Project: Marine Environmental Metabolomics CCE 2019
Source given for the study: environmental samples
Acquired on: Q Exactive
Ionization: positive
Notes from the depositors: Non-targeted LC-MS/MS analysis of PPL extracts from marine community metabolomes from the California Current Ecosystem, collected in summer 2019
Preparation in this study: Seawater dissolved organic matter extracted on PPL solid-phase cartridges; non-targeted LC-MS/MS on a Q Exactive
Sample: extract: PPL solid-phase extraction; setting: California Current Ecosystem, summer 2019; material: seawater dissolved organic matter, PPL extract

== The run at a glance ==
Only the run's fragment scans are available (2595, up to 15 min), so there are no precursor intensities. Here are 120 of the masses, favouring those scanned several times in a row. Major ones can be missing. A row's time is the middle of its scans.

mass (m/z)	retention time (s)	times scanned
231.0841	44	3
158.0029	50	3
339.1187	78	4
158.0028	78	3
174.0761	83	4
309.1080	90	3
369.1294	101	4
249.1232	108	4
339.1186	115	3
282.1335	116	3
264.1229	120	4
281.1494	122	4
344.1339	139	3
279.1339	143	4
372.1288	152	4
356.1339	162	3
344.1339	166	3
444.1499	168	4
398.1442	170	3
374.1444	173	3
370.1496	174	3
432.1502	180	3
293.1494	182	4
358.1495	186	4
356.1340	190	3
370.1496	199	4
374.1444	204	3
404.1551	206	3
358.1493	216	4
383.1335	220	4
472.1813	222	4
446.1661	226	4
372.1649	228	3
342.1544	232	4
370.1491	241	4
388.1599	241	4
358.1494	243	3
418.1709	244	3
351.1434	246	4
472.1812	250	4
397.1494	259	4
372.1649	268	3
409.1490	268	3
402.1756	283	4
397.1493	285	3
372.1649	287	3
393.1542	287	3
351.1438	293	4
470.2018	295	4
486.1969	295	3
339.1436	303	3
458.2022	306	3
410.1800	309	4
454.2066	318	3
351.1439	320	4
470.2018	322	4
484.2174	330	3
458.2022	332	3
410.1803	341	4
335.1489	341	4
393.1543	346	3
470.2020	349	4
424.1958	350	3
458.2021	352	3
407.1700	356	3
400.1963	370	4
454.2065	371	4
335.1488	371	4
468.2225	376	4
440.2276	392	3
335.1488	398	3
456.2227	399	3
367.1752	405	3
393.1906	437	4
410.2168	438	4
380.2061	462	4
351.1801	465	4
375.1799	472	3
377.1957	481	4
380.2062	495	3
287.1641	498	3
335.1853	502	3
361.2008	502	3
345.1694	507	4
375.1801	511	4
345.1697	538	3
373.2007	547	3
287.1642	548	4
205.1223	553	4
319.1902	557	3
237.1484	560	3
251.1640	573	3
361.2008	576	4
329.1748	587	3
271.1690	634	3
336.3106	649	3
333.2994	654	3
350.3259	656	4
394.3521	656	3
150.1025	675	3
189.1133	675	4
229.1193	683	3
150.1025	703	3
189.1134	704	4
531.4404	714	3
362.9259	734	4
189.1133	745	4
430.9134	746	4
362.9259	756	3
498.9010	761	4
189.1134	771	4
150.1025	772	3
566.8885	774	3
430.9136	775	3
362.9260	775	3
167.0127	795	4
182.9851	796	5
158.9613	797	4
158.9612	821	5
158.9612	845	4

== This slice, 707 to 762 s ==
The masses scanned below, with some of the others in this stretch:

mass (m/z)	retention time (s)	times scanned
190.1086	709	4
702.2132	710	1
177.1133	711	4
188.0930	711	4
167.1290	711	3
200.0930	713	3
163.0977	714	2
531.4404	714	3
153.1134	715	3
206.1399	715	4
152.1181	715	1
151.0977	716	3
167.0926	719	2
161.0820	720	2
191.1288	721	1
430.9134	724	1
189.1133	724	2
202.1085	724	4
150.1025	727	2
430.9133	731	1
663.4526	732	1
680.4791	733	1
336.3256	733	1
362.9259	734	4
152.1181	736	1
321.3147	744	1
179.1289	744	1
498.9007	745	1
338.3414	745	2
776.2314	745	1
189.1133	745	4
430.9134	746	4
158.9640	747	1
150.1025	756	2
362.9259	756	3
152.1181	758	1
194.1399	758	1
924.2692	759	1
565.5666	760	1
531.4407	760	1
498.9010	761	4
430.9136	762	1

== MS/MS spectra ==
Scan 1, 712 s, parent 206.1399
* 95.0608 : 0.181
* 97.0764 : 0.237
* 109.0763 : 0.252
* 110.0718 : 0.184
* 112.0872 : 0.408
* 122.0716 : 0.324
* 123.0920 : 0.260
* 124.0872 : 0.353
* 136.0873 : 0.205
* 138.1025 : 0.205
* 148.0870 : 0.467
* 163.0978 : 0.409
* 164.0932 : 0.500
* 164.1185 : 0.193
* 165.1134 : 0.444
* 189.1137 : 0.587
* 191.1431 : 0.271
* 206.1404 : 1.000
Composition C10H16N5+; not identified further. Estimated probability 0.97.
Assigned peaks:
95.0608: C5H7N2+
97.0764: C5H9N2+
109.0763: C6H9N2+
110.0718: C5H8N3+
112.0872: C5H10N3+
122.0716: C6H8N3+
123.0920: C7H11N2+
124.0872: C6H10N3+
136.0873: C7H10N3+
138.1025: C7H12N3+
148.0870: C8H10N3+
163.0978: C8H11N4+
164.0932: C7H10N5+
164.1185: C9H14N3+
165.1134: C8H13N4+
189.1137: C10H13N4+
206.1404: precursor

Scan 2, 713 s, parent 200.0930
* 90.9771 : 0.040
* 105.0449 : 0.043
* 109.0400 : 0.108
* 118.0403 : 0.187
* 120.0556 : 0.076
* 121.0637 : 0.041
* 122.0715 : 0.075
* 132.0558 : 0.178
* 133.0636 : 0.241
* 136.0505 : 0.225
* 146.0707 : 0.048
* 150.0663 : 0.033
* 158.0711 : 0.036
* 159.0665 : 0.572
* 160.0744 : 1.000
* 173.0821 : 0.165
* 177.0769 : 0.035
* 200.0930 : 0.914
Composition C10H10N5+; not identified further. Estimated probability 0.93.
Assigned peaks:
105.0449: C6H5N2+
118.0403: C6H4N3+
120.0556: C6H6N3+
122.0715: C6H8N3+
132.0558: C7H6N3+
133.0636: C7H7N3+•
146.0707: C8H8N3+
159.0665: C8H7N4+
160.0744: C8H8N4+•
173.0821: C9H9N4+
200.0930: precursor

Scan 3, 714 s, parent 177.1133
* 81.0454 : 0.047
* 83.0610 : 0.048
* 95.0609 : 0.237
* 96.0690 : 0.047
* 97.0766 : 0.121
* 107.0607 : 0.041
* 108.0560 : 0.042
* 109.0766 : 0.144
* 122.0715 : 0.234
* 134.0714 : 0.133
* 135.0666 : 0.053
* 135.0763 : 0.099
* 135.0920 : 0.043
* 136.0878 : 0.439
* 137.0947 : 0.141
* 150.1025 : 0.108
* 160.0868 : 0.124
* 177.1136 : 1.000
Composition C9H13N4+; not identified further. Estimated probability 1.00.
Assigned peaks:
81.0454: C4H5N2+
83.0610: C4H7N2+
95.0609: C5H7N2+
97.0766: C5H9N2+
107.0607: C6H7N2+
108.0560: C5H6N3+
109.0766: C6H9N2+
122.0715: C6H8N3+
134.0714: C7H8N3+
135.0666: C6H7N4+
135.0920: C8H11N2+
136.0878: C7H10N3+
137.0947: C7H11N3+•
150.1025: C8H12N3+
160.0868: C9H10N3+
177.1136: precursor

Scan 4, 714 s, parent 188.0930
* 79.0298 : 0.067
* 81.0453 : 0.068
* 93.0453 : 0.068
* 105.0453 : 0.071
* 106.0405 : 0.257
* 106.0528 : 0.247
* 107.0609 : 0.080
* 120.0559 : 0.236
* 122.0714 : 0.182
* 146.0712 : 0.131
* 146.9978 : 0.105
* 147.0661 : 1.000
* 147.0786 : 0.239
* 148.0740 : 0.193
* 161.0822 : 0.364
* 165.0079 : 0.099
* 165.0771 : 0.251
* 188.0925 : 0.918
Composition C9H10N5+; not identified further. Estimated probability 0.98.
Assigned peaks:
79.0298: C4H3N2+
81.0453: C4H5N2+
93.0453: C5H5N2+
105.0453: C6H5N2+
106.0405: C5H4N3+
106.0528: C6H6N2+•
107.0609: C6H7N2+
120.0559: C6H6N3+
122.0714: C6H8N3+
146.0712: C8H8N3+
147.0661: C7H7N4+
147.0786: C8H9N3+•
148.0740: C7H8N4+•
161.0822: C8H9N4+
188.0925: precursor

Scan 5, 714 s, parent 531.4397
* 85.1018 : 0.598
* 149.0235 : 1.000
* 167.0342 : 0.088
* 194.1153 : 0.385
Composition C34H59O4+; not identified further. Estimated probability 0.93.
Assigned peaks:
85.1018: C6H13+
149.0235: C8H5O3+
167.0342: C8H7O4+

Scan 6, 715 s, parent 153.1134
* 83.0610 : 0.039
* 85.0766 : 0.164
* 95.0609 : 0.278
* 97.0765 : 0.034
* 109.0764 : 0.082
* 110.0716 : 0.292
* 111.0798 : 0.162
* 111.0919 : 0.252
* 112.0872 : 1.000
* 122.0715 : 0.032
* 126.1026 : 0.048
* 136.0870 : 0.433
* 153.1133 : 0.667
Composition C7H13N4+; not identified further. Estimated probability 1.00.
Assigned peaks:
85.0766: C4H9N2+
95.0609: C5H7N2+
109.0764: C6H9N2+
110.0716: C5H8N3+
111.0919: C6H11N2+
112.0872: C5H10N3+
126.1026: C6H12N3+
136.0870: C7H10N3+
153.1133: precursor

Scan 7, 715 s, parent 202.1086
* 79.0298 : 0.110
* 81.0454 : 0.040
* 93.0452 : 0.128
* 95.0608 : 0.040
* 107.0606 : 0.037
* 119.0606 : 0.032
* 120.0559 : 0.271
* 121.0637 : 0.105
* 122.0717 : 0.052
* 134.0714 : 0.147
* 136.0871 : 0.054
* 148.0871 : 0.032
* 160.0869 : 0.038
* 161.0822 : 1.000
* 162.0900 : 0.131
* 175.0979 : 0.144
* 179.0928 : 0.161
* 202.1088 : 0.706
Composition C10H12N5+; not identified further. Estimated probability 0.99.
Assigned peaks:
79.0298: C4H3N2+
93.0452: C5H5N2+
120.0559: C6H6N3+
121.0637: C6H7N3+•
122.0717: C6H8N3+
134.0714: C7H8N3+
136.0871: C7H10N3+
161.0822: C8H9N4+
162.0900: C8H10N4+•
175.0979: C9H11N4+
202.1088: precursor

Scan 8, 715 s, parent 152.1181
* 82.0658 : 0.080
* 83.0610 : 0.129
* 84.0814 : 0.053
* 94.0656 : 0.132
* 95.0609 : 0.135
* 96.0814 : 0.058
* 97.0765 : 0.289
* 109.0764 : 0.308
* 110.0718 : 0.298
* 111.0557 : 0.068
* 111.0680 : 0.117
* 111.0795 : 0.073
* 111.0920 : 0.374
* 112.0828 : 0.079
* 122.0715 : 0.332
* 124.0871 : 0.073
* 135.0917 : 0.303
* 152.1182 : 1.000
Composition C8H14N3+; not identified further. Estimated probability 0.99.
Assigned peaks:
82.0658: C5H8N+
83.0610: C4H7N2+
84.0814: C5H10N+
94.0656: C6H8N+
95.0609: C5H7N2+
96.0814: C6H10N+
97.0765: C5H9N2+
109.0764: C6H9N2+
110.0718: C5H8N3+
111.0920: C6H11N2+
122.0715: C6H8N3+
124.0871: C6H10N3+
135.0917: C8H11N2+
152.1182: precursor

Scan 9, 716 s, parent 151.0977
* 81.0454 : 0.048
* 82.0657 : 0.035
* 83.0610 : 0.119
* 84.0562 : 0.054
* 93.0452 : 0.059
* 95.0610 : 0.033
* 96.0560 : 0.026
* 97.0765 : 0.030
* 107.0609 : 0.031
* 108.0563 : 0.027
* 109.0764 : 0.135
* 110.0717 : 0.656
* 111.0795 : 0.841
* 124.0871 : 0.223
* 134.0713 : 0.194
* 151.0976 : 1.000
Composition C7H11N4+; not identified further. Estimated probability 0.99.
Assigned peaks:
81.0454: C4H5N2+
82.0657: C5H8N+
83.0610: C4H7N2+
84.0562: C3H6N3+
93.0452: C5H5N2+
109.0764: C6H9N2+
110.0717: C5H8N3+
124.0871: C6H10N3+
134.0713: C7H8N3+
151.0976: precursor

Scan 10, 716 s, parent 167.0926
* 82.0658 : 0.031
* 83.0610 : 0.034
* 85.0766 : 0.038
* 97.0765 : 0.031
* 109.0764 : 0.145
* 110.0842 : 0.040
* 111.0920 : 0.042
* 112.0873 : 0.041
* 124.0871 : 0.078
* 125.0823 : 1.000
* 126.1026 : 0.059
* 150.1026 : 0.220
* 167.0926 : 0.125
Ion C7H11N4O+, likely [M+H]+ of C7H10N4O; structure open. Estimated probability 0.93. Class: Organonitrogen compounds.
Candidates for C7H10N4O [M+H]+, with the chance of each:
CC(=O)Nc1nc(C)nc(C)n1 (in silico) (6%)
CC(=O)Nc1nnc(C)c(C)n1 (in silico) (5%)
N-[6-(methylamino)pyrimidin-4-yl]acetamide, CNc1cc(NC(C)=O)ncn1 (4%)
none of these (85%)
Assigned peaks:
109.0764: C6H9N2+
111.0920: C6H11N2+
112.0873: C5H10N3+
124.0871: C6H10N3+
125.0823: C5H9N4+
167.0926: precursor

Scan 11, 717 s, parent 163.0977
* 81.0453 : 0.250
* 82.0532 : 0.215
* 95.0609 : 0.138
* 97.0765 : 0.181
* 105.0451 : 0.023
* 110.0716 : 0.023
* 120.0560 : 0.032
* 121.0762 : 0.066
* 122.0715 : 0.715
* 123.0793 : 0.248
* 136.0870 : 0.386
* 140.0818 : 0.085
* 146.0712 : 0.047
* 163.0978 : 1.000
Composition C8H11N4+; not identified further. Estimated probability 1.00.
Assigned peaks:
81.0453: C4H5N2+
95.0609: C5H7N2+
97.0765: C5H9N2+
120.0560: C6H6N3+
121.0762: C7H9N2+
122.0715: C6H8N3+
123.0793: C6H9N3+•
136.0870: C7H10N3+
146.0712: C8H8N3+
163.0978: precursor

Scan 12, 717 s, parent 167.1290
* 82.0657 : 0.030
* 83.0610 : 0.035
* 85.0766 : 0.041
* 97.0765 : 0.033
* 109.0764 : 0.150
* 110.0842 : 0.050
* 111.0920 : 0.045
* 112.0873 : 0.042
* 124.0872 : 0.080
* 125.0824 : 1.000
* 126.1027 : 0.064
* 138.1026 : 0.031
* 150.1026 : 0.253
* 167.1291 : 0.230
Ion C8H15N4+, likely [M+H]+ of C8H14N4; structure open. Estimated probability 0.89.
Assigned peaks:
85.0766: C4H9N2+
109.0764: C6H9N2+
111.0920: C6H11N2+
112.0873: C5H10N3+
124.0872: C6H10N3+
125.0824: C5H9N4+
126.1027: C6H12N3+
150.1026: C8H12N3+
167.1291: precursor

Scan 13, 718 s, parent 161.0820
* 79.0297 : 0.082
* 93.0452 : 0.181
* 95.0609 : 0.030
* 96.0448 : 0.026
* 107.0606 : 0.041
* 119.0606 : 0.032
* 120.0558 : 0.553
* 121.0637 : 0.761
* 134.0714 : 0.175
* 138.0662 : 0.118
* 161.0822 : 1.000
Composition C8H9N4+; not identified further. Estimated probability 1.00.
Assigned peaks:
79.0297: C4H3N2+
93.0452: C5H5N2+
107.0606: C6H7N2+
119.0606: C7H7N2+
120.0558: C6H6N3+
121.0637: C6H7N3+•
134.0714: C7H8N3+
161.0822: precursor

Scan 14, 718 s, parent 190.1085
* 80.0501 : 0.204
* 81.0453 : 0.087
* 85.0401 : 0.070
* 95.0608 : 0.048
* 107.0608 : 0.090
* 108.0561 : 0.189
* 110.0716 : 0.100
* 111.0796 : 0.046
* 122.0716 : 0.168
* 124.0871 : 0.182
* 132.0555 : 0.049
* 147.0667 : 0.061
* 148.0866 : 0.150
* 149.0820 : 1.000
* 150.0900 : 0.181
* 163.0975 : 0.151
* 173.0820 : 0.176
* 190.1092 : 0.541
Composition C9H12N5+; not identified further. Estimated probability 0.99.
Assigned peaks:
80.0501: C5H6N+
81.0453: C4H5N2+
95.0608: C5H7N2+
107.0608: C6H7N2+
108.0561: C5H6N3+
110.0716: C5H8N3+
122.0716: C6H8N3+
124.0871: C6H10N3+
132.0555: C7H6N3+
147.0667: C7H7N4+
148.0866: C8H10N3+
149.0820: C7H9N4+
150.0900: C7H10N4+•
163.0975: C8H11N4+
173.0820: C9H9N4+
190.1092: precursor

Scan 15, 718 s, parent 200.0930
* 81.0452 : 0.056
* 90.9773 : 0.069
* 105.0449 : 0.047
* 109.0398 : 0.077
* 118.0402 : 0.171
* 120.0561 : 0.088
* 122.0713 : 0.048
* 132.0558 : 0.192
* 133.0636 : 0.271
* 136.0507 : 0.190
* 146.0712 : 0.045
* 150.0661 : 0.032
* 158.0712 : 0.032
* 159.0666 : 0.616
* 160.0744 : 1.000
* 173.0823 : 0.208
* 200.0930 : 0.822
Composition C10H10N5+; not identified further. Estimated probability 0.93.
Assigned peaks:
81.0452: C4H5N2+
105.0449: C6H5N2+
118.0402: C6H4N3+
120.0561: C6H6N3+
122.0713: C6H8N3+
132.0558: C7H6N3+
133.0636: C7H7N3+•
146.0712: C8H8N3+
159.0666: C8H7N4+
160.0744: C8H8N4+•
173.0823: C9H9N4+
200.0930: precursor

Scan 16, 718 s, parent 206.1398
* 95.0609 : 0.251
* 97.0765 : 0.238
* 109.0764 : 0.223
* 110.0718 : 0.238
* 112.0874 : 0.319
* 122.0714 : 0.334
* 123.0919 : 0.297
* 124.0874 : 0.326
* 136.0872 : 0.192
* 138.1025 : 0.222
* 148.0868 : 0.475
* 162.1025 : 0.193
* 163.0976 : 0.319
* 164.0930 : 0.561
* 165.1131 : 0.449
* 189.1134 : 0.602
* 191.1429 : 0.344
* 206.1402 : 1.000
Composition C10H16N5+; not identified further. Estimated probability 0.97.
Assigned peaks:
95.0609: C5H7N2+
97.0765: C5H9N2+
109.0764: C6H9N2+
110.0718: C5H8N3+
112.0874: C5H10N3+
122.0714: C6H8N3+
123.0919: C7H11N2+
124.0874: C6H10N3+
136.0872: C7H10N3+
138.1025: C7H12N3+
148.0868: C8H10N3+
162.1025: C9H12N3+
163.0976: C8H11N4+
164.0930: C7H10N5+
165.1131: C8H13N4+
189.1134: C10H13N4+
206.1402: precursor

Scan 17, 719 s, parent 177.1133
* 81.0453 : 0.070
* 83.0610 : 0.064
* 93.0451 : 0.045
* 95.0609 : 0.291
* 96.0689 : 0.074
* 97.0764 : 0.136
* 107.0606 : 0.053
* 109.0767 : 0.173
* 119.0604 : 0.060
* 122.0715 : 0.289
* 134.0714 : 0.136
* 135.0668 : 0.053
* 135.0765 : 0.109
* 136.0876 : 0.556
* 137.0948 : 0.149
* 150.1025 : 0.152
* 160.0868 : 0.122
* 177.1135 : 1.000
Composition C9H13N4+; not identified further. Estimated probability 1.00.
Assigned peaks:
81.0453: C4H5N2+
83.0610: C4H7N2+
93.0451: C5H5N2+
95.0609: C5H7N2+
97.0764: C5H9N2+
107.0606: C6H7N2+
109.0767: C6H9N2+
119.0604: C7H7N2+
122.0715: C6H8N3+
134.0714: C7H8N3+
135.0668: C6H7N4+
136.0876: C7H10N3+
137.0948: C7H11N3+•
150.1025: C8H12N3+
160.0868: C9H10N3+
177.1135: precursor

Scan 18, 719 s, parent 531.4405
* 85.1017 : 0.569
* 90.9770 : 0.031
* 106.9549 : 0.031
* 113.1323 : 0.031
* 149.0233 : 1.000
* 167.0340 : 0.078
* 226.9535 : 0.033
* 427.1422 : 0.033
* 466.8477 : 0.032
Composition C34H59O4+; not identified further. Estimated probability 0.94.
Assigned peaks:
85.1017: C6H13+
149.0233: C8H5O3+
167.0340: C8H7O4+

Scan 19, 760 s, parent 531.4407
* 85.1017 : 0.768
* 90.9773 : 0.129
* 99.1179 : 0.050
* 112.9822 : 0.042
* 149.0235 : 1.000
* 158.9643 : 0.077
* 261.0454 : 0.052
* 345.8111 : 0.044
Composition C34H59O4+; not identified further. Estimated probability 0.94.
Assigned peaks:
85.1017: C6H13+
99.1179: C7H15+
149.0235: C8H5O3+

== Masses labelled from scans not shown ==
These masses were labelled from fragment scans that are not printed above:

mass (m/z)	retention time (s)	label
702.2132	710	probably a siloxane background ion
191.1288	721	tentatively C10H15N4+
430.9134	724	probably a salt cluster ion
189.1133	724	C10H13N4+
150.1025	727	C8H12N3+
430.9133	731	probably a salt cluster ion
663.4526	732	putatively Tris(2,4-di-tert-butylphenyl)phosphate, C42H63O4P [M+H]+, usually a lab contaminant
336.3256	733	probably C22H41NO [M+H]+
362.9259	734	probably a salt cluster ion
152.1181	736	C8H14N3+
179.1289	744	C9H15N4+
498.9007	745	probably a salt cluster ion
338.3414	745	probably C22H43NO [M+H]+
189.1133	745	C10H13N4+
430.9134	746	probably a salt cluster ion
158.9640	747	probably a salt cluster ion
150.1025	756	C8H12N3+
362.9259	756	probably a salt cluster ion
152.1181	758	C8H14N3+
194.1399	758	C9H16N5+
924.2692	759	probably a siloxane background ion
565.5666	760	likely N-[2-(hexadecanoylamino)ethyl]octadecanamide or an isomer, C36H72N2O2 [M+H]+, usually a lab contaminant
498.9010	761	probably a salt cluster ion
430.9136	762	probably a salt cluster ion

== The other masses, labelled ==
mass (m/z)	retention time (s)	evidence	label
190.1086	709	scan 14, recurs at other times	C9H12N5+ (perhaps background, or a peak's tail)
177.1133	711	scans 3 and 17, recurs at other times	C9H13N4+ (perhaps background, or a peak's tail)
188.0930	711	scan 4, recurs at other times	C9H10N5+ (perhaps background, or a peak's tail)
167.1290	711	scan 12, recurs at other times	probably C8H14N4 [M+H]+ (perhaps background, or a peak's tail)
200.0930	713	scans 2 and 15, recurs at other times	C10H10N5+ (perhaps background, or a peak's tail)
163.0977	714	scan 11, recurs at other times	C8H11N4+ (perhaps background, or a peak's tail)
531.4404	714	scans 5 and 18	C34H59O4+
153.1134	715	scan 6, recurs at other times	C7H13N4+ (perhaps background, or a peak's tail)
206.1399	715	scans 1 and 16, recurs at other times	C10H16N5+ (perhaps background, or a peak's tail)
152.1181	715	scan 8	C8H14N3+
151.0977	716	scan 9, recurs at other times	C7H11N4+ (perhaps background, or a peak's tail)
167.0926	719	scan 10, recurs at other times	probably C7H10N4O [M+H]+ (perhaps background, or a peak's tail)
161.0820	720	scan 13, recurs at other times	C8H9N4+ (perhaps background, or a peak's tail)
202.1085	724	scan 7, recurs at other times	C10H12N5+ (perhaps background, or a peak's tail)
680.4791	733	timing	probably [M+NH4]+ of the molecule that gives 663.4526 (putatively Tris(2,4-di-tert-butylphenyl)phosphate), usually a lab contaminant
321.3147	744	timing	probably [M+H-NH3]+ of the molecule that gives 338.3414 (C22H43NO)
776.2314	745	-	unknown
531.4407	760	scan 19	C34H59O4+

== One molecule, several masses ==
- At 732 s, 2 masses probably come from one molecule, putatively Tris(2,4-di-tert-butylphenyl)phosphate (C42H63O4P), usually a lab contaminant: 663.4526 [M+H]+ and 680.4791 [M+NH4]+.
- At 745 s, 2 masses probably come from one molecule, C22H43NO: 338.3414 [M+H]+ and 321.3147 [M+H-NH3]+.